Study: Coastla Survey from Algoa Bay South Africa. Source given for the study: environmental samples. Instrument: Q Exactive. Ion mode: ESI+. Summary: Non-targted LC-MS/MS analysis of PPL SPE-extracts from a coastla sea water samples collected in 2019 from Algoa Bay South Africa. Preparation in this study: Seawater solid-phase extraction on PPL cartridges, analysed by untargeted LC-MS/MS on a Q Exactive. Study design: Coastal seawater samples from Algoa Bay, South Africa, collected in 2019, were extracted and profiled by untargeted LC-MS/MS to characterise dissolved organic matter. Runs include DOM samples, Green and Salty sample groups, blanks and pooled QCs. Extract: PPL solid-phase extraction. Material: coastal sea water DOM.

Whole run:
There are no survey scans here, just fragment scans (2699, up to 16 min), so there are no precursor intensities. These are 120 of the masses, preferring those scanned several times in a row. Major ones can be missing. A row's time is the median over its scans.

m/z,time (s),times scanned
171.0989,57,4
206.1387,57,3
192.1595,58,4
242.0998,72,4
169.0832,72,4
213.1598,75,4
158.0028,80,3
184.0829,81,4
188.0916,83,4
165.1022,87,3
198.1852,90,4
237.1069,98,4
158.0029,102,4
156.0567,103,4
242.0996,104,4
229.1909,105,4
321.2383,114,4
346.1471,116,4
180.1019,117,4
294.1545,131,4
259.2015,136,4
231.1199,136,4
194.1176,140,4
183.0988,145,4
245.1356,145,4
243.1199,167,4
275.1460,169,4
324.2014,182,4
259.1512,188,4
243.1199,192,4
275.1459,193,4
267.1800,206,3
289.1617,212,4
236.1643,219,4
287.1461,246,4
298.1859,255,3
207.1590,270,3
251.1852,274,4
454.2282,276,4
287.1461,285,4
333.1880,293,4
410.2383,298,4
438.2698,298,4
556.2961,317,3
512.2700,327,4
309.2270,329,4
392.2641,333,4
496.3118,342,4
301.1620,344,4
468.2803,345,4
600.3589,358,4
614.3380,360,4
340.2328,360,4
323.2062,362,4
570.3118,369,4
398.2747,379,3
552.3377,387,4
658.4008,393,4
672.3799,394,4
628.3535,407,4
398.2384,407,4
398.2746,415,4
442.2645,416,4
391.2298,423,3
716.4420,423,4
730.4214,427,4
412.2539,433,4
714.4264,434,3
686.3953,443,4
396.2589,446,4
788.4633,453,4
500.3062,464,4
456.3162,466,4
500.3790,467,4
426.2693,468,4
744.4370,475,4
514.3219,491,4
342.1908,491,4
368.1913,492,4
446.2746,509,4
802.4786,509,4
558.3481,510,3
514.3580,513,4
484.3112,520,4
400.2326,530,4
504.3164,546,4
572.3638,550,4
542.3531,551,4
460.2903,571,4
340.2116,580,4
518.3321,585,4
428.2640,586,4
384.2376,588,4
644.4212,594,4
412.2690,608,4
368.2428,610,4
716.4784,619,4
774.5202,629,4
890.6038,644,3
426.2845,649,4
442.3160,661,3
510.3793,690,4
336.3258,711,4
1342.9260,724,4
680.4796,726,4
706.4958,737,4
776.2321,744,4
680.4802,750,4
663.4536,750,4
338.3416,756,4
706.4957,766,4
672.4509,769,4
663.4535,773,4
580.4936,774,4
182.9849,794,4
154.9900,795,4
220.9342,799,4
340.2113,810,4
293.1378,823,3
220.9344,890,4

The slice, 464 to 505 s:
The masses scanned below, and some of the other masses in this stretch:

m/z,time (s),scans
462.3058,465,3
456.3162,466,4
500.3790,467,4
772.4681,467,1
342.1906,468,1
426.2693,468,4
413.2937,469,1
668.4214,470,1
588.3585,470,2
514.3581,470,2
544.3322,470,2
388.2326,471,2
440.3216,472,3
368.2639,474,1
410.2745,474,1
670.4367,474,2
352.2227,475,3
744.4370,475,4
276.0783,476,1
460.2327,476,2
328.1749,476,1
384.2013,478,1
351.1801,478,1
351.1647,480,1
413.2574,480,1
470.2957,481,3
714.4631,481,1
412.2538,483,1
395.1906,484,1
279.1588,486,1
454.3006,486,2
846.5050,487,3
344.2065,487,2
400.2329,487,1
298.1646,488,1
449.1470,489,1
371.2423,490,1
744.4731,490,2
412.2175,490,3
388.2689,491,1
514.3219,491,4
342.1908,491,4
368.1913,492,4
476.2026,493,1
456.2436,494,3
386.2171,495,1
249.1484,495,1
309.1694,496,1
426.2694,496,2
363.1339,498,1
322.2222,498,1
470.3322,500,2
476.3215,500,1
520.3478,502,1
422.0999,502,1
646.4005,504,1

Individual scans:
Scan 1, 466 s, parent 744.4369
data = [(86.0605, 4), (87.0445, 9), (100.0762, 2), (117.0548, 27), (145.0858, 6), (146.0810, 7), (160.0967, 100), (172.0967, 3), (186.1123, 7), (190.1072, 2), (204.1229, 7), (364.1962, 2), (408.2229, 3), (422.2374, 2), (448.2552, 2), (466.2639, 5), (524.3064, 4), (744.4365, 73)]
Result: Low-mass fragments fit 160.0967 C7H14NO3+, 146.0810 C6H12NO3+, 145.0858 C7H13O3+, 117.0548 C5H9O3+, 87.0445 C4H7O2+. No formula scored well. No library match.

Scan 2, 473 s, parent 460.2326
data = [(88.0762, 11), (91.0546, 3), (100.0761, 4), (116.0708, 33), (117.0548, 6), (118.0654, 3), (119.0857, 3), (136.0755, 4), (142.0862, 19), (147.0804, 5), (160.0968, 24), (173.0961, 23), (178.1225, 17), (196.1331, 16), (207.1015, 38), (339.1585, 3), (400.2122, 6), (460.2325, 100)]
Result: Precursor loses C2H4O2 to 400.2122. Fragments: 207.1015 C12H15O3+, 160.0968 C7H14NO3+, 116.0708 C5H10NO2+. Best ion formula, uncertain: C25H34NO7+.

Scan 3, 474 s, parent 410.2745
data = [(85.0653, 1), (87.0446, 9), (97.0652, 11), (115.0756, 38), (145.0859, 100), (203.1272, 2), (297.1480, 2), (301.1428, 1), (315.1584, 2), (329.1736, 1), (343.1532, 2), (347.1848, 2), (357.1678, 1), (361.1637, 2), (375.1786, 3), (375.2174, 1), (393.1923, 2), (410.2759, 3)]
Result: Candidate ion formulas, none certain: C19H40NO8+ 0.84. If right, neutral C19H36O8, [M+NH4]+. If C19H40NO8+: peaks explained: 145.0859 C7H13O3+, 115.0756 C6H11O2+. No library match.

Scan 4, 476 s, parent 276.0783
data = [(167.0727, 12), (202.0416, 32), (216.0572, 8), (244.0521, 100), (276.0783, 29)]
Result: Assigned product ions: 244.0521 C14H11ClNO+, 216.0572 C13H11ClN+, 202.0416 C12H9ClN+. Likely formula C15H14ClNO2 ([M+H]+, ion C15H15ClNO2+).
Chance of each structure for C15H14ClNO2 [M+H]+:
methyl 3-(4-chlorophenyl)-3-pyridin-2-ylpropanoate, COC(=O)CC(c1ccc(Cl)cc1)c1ccccn1 (in silico): 0.20
something else: 0.80

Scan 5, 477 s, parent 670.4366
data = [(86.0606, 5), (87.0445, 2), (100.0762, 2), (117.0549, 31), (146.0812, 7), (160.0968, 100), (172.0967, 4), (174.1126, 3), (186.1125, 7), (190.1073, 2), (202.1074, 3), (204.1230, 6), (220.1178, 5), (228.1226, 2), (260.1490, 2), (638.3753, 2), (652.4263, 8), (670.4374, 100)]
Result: Peaks explained: 652.4263 C32H62NO12+, 160.0968 C7H14NO3+, 117.0549 C5H9O3+. Precursor ion composition C32H64NO13+; no structure assigned.

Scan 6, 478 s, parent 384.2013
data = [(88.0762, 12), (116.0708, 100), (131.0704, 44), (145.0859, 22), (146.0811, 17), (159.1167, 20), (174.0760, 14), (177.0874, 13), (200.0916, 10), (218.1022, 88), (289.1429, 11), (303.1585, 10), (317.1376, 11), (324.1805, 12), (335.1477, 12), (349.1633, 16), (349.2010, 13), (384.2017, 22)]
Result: Precursor loses C2H4O2 to 324.1805. Assigned ions: 218.1022 C9H16NO5+, 131.0704 C6H11O3+, 116.0708 C5H10NO2+. Best ion formula, uncertain: C19H30NO7+.

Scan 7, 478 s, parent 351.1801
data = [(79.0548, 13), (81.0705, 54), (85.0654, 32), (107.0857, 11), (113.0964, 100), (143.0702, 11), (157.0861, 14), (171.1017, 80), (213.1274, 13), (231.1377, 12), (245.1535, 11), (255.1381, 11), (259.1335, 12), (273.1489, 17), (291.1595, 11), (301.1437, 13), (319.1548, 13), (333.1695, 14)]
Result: Assigned ions: 333.1695 C19H25O5+, 273.1489 C17H21O3+, 171.1017 C9H15O3+, 113.0964 C7H13O+, 85.0654 C5H9O+, 81.0705 C6H9+. Composition C19H27O6+; not identified further.

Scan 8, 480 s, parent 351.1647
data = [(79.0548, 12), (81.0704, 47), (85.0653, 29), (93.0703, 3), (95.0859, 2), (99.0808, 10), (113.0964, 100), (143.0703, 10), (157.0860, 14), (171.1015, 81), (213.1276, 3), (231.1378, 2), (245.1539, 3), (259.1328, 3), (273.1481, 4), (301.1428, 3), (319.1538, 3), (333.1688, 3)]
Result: Precursor loses C6H12O6 to 171.1015. Best ion formula, uncertain: C15H27O9+. This ion alone may not settle the call.

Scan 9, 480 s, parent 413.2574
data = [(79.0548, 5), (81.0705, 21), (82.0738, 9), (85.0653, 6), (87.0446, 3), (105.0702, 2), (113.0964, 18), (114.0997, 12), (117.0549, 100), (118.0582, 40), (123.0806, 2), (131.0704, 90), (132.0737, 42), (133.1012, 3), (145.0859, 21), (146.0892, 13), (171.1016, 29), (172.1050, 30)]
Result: Low-mass fragments fit 171.1016 C9H15O3+, 145.0859 C7H13O3+, 131.0704 C6H11O3+, 117.0549 C5H9O3+, 81.0705 C6H9+. No formula scored well. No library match.

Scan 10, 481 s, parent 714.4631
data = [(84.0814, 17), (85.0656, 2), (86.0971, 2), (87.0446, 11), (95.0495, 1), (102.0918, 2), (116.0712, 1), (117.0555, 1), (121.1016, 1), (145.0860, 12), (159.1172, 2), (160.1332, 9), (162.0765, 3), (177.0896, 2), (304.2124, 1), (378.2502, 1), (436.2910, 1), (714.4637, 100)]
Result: Candidate ion formulas, none certain: C34H68NO14+ 0.79. If C34H68NO14+: assigned product ions: 162.0765 C6H12NO4+, 160.1332 C8H18NO2+, 159.1172 C12H15+, 145.0860 C7H13O3+, 87.0446 C4H7O2+, 85.0656 C5H9O+. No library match.

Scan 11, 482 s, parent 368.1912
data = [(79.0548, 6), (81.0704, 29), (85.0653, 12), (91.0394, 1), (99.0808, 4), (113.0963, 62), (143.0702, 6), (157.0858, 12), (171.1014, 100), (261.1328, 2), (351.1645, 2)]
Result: Fragments: 171.1014 C9H15O3+, 157.0858 C8H13O3+, 143.0702 C7H11O3+, 113.0963 C7H13O+, 85.0653 C5H9O+, 81.0704 C6H9+. Likely formula C15H26O9 ([M+NH4]+, ion C15H30NO9+).
Chance of each structure for C15H26O9 [M+NH4]+:
2,2-bis(ethoxycarbonyloxymethyl)butyl ethyl carbonate, CCOC(=O)OCC(CC)(COC(=O)OCC)COC(=O)OCC: 0.15
something else: 0.85

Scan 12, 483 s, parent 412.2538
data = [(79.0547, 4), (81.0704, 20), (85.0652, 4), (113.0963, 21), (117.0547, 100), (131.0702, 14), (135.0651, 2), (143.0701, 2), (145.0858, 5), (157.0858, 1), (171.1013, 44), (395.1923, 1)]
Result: Best ion formula, uncertain: C18H38NO9+. This spectrum alone may not be enough to confirm it.

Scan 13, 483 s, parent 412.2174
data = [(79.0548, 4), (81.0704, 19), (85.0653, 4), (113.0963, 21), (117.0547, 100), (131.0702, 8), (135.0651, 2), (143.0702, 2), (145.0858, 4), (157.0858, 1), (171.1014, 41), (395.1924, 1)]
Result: Fragment formulas: 171.1014 C9H15O3+, 117.0547 C5H9O3+. Likely formula C17H30O10 ([M+NH4]+, ion C17H34NO10+).

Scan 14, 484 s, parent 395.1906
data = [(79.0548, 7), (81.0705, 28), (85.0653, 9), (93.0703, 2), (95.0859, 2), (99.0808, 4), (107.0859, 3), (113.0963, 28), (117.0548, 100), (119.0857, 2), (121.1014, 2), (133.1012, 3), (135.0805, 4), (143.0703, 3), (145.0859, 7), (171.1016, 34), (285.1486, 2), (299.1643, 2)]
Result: Best ion formula, uncertain: C17H31O10+. This ion alone may not settle the call.

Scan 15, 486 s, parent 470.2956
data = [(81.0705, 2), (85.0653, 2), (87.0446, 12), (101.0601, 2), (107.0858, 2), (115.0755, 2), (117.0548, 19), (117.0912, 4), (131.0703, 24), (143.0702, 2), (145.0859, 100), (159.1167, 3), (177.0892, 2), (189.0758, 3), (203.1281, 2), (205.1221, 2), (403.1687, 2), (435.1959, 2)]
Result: Likely formula C21H40O10 ([M+NH4]+, ion C21H44NO10+).
Chance of each structure for C21H40O10 [M+NH4]+:
C=COCCOCCOCCOCCOCCOCCOCCOCCC(=O)OCC: 0.19
something else: 0.81

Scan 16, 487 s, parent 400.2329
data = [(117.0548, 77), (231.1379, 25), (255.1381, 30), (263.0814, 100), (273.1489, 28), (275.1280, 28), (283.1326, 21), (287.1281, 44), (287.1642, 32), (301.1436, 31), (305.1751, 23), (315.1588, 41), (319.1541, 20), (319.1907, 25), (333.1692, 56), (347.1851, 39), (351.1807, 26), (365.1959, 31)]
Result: Precursor loses H2O + NH3 to 365.1959. Fragment formulas: 315.1588 C19H23O4+, 287.1281 C17H19O4+, 117.0548 C5H9O3+. Likely formula C20H30O7 ([M+NH4]+, ion C20H34NO7+).

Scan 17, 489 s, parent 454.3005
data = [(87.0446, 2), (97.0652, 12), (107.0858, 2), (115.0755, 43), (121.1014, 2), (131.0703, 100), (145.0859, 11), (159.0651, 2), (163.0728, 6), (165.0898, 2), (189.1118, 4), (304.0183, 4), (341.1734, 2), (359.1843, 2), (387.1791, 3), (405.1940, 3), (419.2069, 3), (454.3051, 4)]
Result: Candidate ion formulas, none certain: C21H44NO9+ 0.71. If right, neutral C21H40O9, [M+NH4]+. If C21H44NO9+: assigned product ions: 145.0859 C7H13O3+, 131.0703 C6H11O3+, 115.0755 C6H11O2+, 97.0652 C6H9O+. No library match.

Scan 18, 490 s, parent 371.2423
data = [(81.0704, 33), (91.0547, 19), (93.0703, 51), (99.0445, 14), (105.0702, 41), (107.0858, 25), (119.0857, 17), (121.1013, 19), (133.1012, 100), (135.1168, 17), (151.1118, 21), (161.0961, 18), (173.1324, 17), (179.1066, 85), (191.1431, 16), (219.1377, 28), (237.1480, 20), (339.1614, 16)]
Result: Peaks explained: 179.1066 C11H15O2+, 133.1012 C10H13+, 105.0702 C8H9+, 93.0703 C7H9+. Likely formula C20H34O6 ([M+H]+, ion C20H35O6+).

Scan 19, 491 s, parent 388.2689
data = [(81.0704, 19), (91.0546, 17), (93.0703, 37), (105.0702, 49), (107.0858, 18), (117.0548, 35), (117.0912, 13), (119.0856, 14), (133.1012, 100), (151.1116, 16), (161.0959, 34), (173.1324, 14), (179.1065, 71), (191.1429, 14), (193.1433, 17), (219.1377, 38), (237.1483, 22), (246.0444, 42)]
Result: Comes out with scan 18, and the two masses fit one molecule, C20H34O6, as [M+H]+ there and [M+NH4]+ here. That would make the ion C20H38NO6+.

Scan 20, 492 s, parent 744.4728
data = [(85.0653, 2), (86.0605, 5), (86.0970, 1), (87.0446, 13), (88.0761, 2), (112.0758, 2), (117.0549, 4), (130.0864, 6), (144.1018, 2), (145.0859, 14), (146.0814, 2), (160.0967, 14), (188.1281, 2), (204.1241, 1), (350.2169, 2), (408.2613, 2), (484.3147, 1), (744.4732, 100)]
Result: Low-mass fragments fit 160.0967 C7H14NO3+, 145.0859 C7H13O3+, 130.0864 C6H12NO2+, 87.0446 C4H7O2+, 86.0605 C4H8NO+. No formula scored well. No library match.

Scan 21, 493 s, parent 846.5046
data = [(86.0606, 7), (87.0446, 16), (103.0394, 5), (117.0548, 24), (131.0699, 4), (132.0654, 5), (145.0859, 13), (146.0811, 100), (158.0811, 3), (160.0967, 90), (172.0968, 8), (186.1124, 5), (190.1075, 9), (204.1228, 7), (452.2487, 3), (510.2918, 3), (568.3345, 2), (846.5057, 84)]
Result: Low-mass fragments fit 160.0967 C7H14NO3+, 146.0811 C6H12NO3+, 145.0859 C7H13O3+, 117.0548 C5H9O3+, 87.0446 C4H7O2+. No formula scored well. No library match.

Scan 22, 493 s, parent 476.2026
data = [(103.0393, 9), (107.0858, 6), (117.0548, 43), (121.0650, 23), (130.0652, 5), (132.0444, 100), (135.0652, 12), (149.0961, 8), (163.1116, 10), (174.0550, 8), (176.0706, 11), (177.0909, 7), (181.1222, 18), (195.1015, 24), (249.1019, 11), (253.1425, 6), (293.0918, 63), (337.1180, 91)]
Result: Low-mass fragments fit 163.1116 C11H15O+, 135.0652 C5H11O4+, 121.0650 C8H9O+, 117.0548 C5H9O3+, 103.0393 C4H7O3+. No formula scored well. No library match.

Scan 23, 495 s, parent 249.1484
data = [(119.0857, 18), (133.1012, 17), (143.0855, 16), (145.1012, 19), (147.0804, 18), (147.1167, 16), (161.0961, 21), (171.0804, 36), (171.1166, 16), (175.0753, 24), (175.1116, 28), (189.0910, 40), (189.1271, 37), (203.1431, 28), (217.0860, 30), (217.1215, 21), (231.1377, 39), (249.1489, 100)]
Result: Precursor loses H2O to 231.1377, CH2O2 to 203.1431, C2H4O2 to 189.1271. Assigned product ions: 231.1377 C15H19O2+, 189.1271 C13H17O+, 189.0910 C12H13O2+. Likely formula C15H20O3 ([M+H]+, ion C15H21O3+).

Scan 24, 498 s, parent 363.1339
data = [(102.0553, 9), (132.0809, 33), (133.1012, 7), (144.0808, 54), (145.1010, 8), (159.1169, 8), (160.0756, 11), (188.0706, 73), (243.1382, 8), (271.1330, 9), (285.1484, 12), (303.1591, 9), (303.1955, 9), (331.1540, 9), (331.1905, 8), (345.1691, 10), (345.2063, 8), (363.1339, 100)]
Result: Low-mass fragments fit 160.0756 C10H10NO+, 145.1010 C11H13+, 144.0808 C10H10N+, 132.0809 C9H10N+, 102.0553 C4H8NO2+. Candidate ion formulas, none certain: C21H19N2O4+ 0.49. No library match.

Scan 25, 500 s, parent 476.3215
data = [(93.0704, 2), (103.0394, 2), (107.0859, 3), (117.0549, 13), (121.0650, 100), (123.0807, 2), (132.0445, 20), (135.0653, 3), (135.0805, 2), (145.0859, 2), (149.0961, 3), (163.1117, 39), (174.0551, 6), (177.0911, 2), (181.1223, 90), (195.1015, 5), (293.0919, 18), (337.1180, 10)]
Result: Fragments: 181.1223 C11H17O2+, 121.0650 C8H9O+. Best ion formula, uncertain: C24H46NO8+.

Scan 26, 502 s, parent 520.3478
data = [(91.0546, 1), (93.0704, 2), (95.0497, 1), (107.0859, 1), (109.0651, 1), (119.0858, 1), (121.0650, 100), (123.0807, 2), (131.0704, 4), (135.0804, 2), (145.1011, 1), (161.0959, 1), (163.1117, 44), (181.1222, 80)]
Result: Low-mass fragments fit 163.1117 C11H15O+, 121.0650 C8H9O+. Candidate ion formulas, none certain: C26H50NO9+ 0.86. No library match.

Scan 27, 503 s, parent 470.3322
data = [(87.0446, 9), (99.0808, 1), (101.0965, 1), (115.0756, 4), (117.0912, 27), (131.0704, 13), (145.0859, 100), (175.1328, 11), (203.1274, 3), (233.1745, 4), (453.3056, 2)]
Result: Assigned ions: 175.1328 C9H19O3+, 145.0859 C7H13O3+, 131.0704 C6H11O3+, 117.0912 C6H13O2+, 87.0446 C4H7O2+. Likely formula C22H44O9 ([M+NH4]+, ion C22H48NO9+).

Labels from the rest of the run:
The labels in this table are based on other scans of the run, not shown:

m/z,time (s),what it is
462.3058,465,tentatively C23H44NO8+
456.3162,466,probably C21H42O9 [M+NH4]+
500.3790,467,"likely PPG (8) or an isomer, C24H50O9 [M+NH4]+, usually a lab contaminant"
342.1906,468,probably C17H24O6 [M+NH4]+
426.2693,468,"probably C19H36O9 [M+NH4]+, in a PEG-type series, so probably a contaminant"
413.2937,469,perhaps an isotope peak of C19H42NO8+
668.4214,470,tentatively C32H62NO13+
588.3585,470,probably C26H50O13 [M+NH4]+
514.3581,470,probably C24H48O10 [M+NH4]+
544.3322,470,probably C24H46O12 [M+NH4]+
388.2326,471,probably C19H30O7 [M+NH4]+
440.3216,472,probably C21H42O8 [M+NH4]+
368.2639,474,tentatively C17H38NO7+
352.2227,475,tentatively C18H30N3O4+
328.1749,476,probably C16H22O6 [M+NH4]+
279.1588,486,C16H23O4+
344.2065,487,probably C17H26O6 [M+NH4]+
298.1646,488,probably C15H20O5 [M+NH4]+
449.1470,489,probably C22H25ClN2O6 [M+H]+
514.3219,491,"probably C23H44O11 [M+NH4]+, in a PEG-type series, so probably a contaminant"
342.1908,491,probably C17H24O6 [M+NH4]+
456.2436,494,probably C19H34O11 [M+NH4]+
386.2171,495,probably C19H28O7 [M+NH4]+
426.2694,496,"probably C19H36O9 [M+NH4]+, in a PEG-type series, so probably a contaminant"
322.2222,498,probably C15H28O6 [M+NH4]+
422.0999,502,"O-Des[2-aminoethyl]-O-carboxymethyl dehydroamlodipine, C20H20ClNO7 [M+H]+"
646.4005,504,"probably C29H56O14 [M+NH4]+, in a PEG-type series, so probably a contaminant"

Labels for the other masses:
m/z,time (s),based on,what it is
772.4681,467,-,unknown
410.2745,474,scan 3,unknown
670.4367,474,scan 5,C32H64NO13+
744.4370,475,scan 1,unknown
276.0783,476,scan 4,probably C15H14ClNO2 [M+H]+
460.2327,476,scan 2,tentatively C25H34NO7+
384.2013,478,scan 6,tentatively C19H30NO7+
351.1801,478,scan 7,C19H27O6+
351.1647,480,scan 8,tentatively C15H27O9+
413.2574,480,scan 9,unknown
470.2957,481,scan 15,"probably C21H40O10 [M+NH4]+, in a PEG-type series, so probably a contaminant"
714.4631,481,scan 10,unknown
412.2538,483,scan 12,tentatively C18H38NO9+
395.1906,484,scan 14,tentatively C17H31O10+
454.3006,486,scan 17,unknown
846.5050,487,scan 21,unknown
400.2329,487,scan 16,probably C20H30O7 [M+NH4]+
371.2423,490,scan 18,probably C20H34O6 [M+H]+
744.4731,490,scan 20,unknown
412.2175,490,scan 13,probably C17H30O10 [M+NH4]+
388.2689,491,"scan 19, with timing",probably [M+NH4]+ of the molecule that gives 371.2423 (C20H34O6)
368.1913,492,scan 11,probably C15H26O9 [M+NH4]+
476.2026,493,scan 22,unknown
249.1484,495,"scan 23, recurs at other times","probably C15H20O3 [M+H]+ (perhaps background, or a peak's tail)"
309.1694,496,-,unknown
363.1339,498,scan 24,unknown
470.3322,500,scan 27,probably C22H44O9 [M+NH4]+
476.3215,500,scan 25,tentatively C24H46NO8+
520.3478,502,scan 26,unknown

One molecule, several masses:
- At 490 s, 2 masses probably come from one molecule, C20H34O6: 371.2423 [M+H]+ and 388.2689 [M+NH4]+.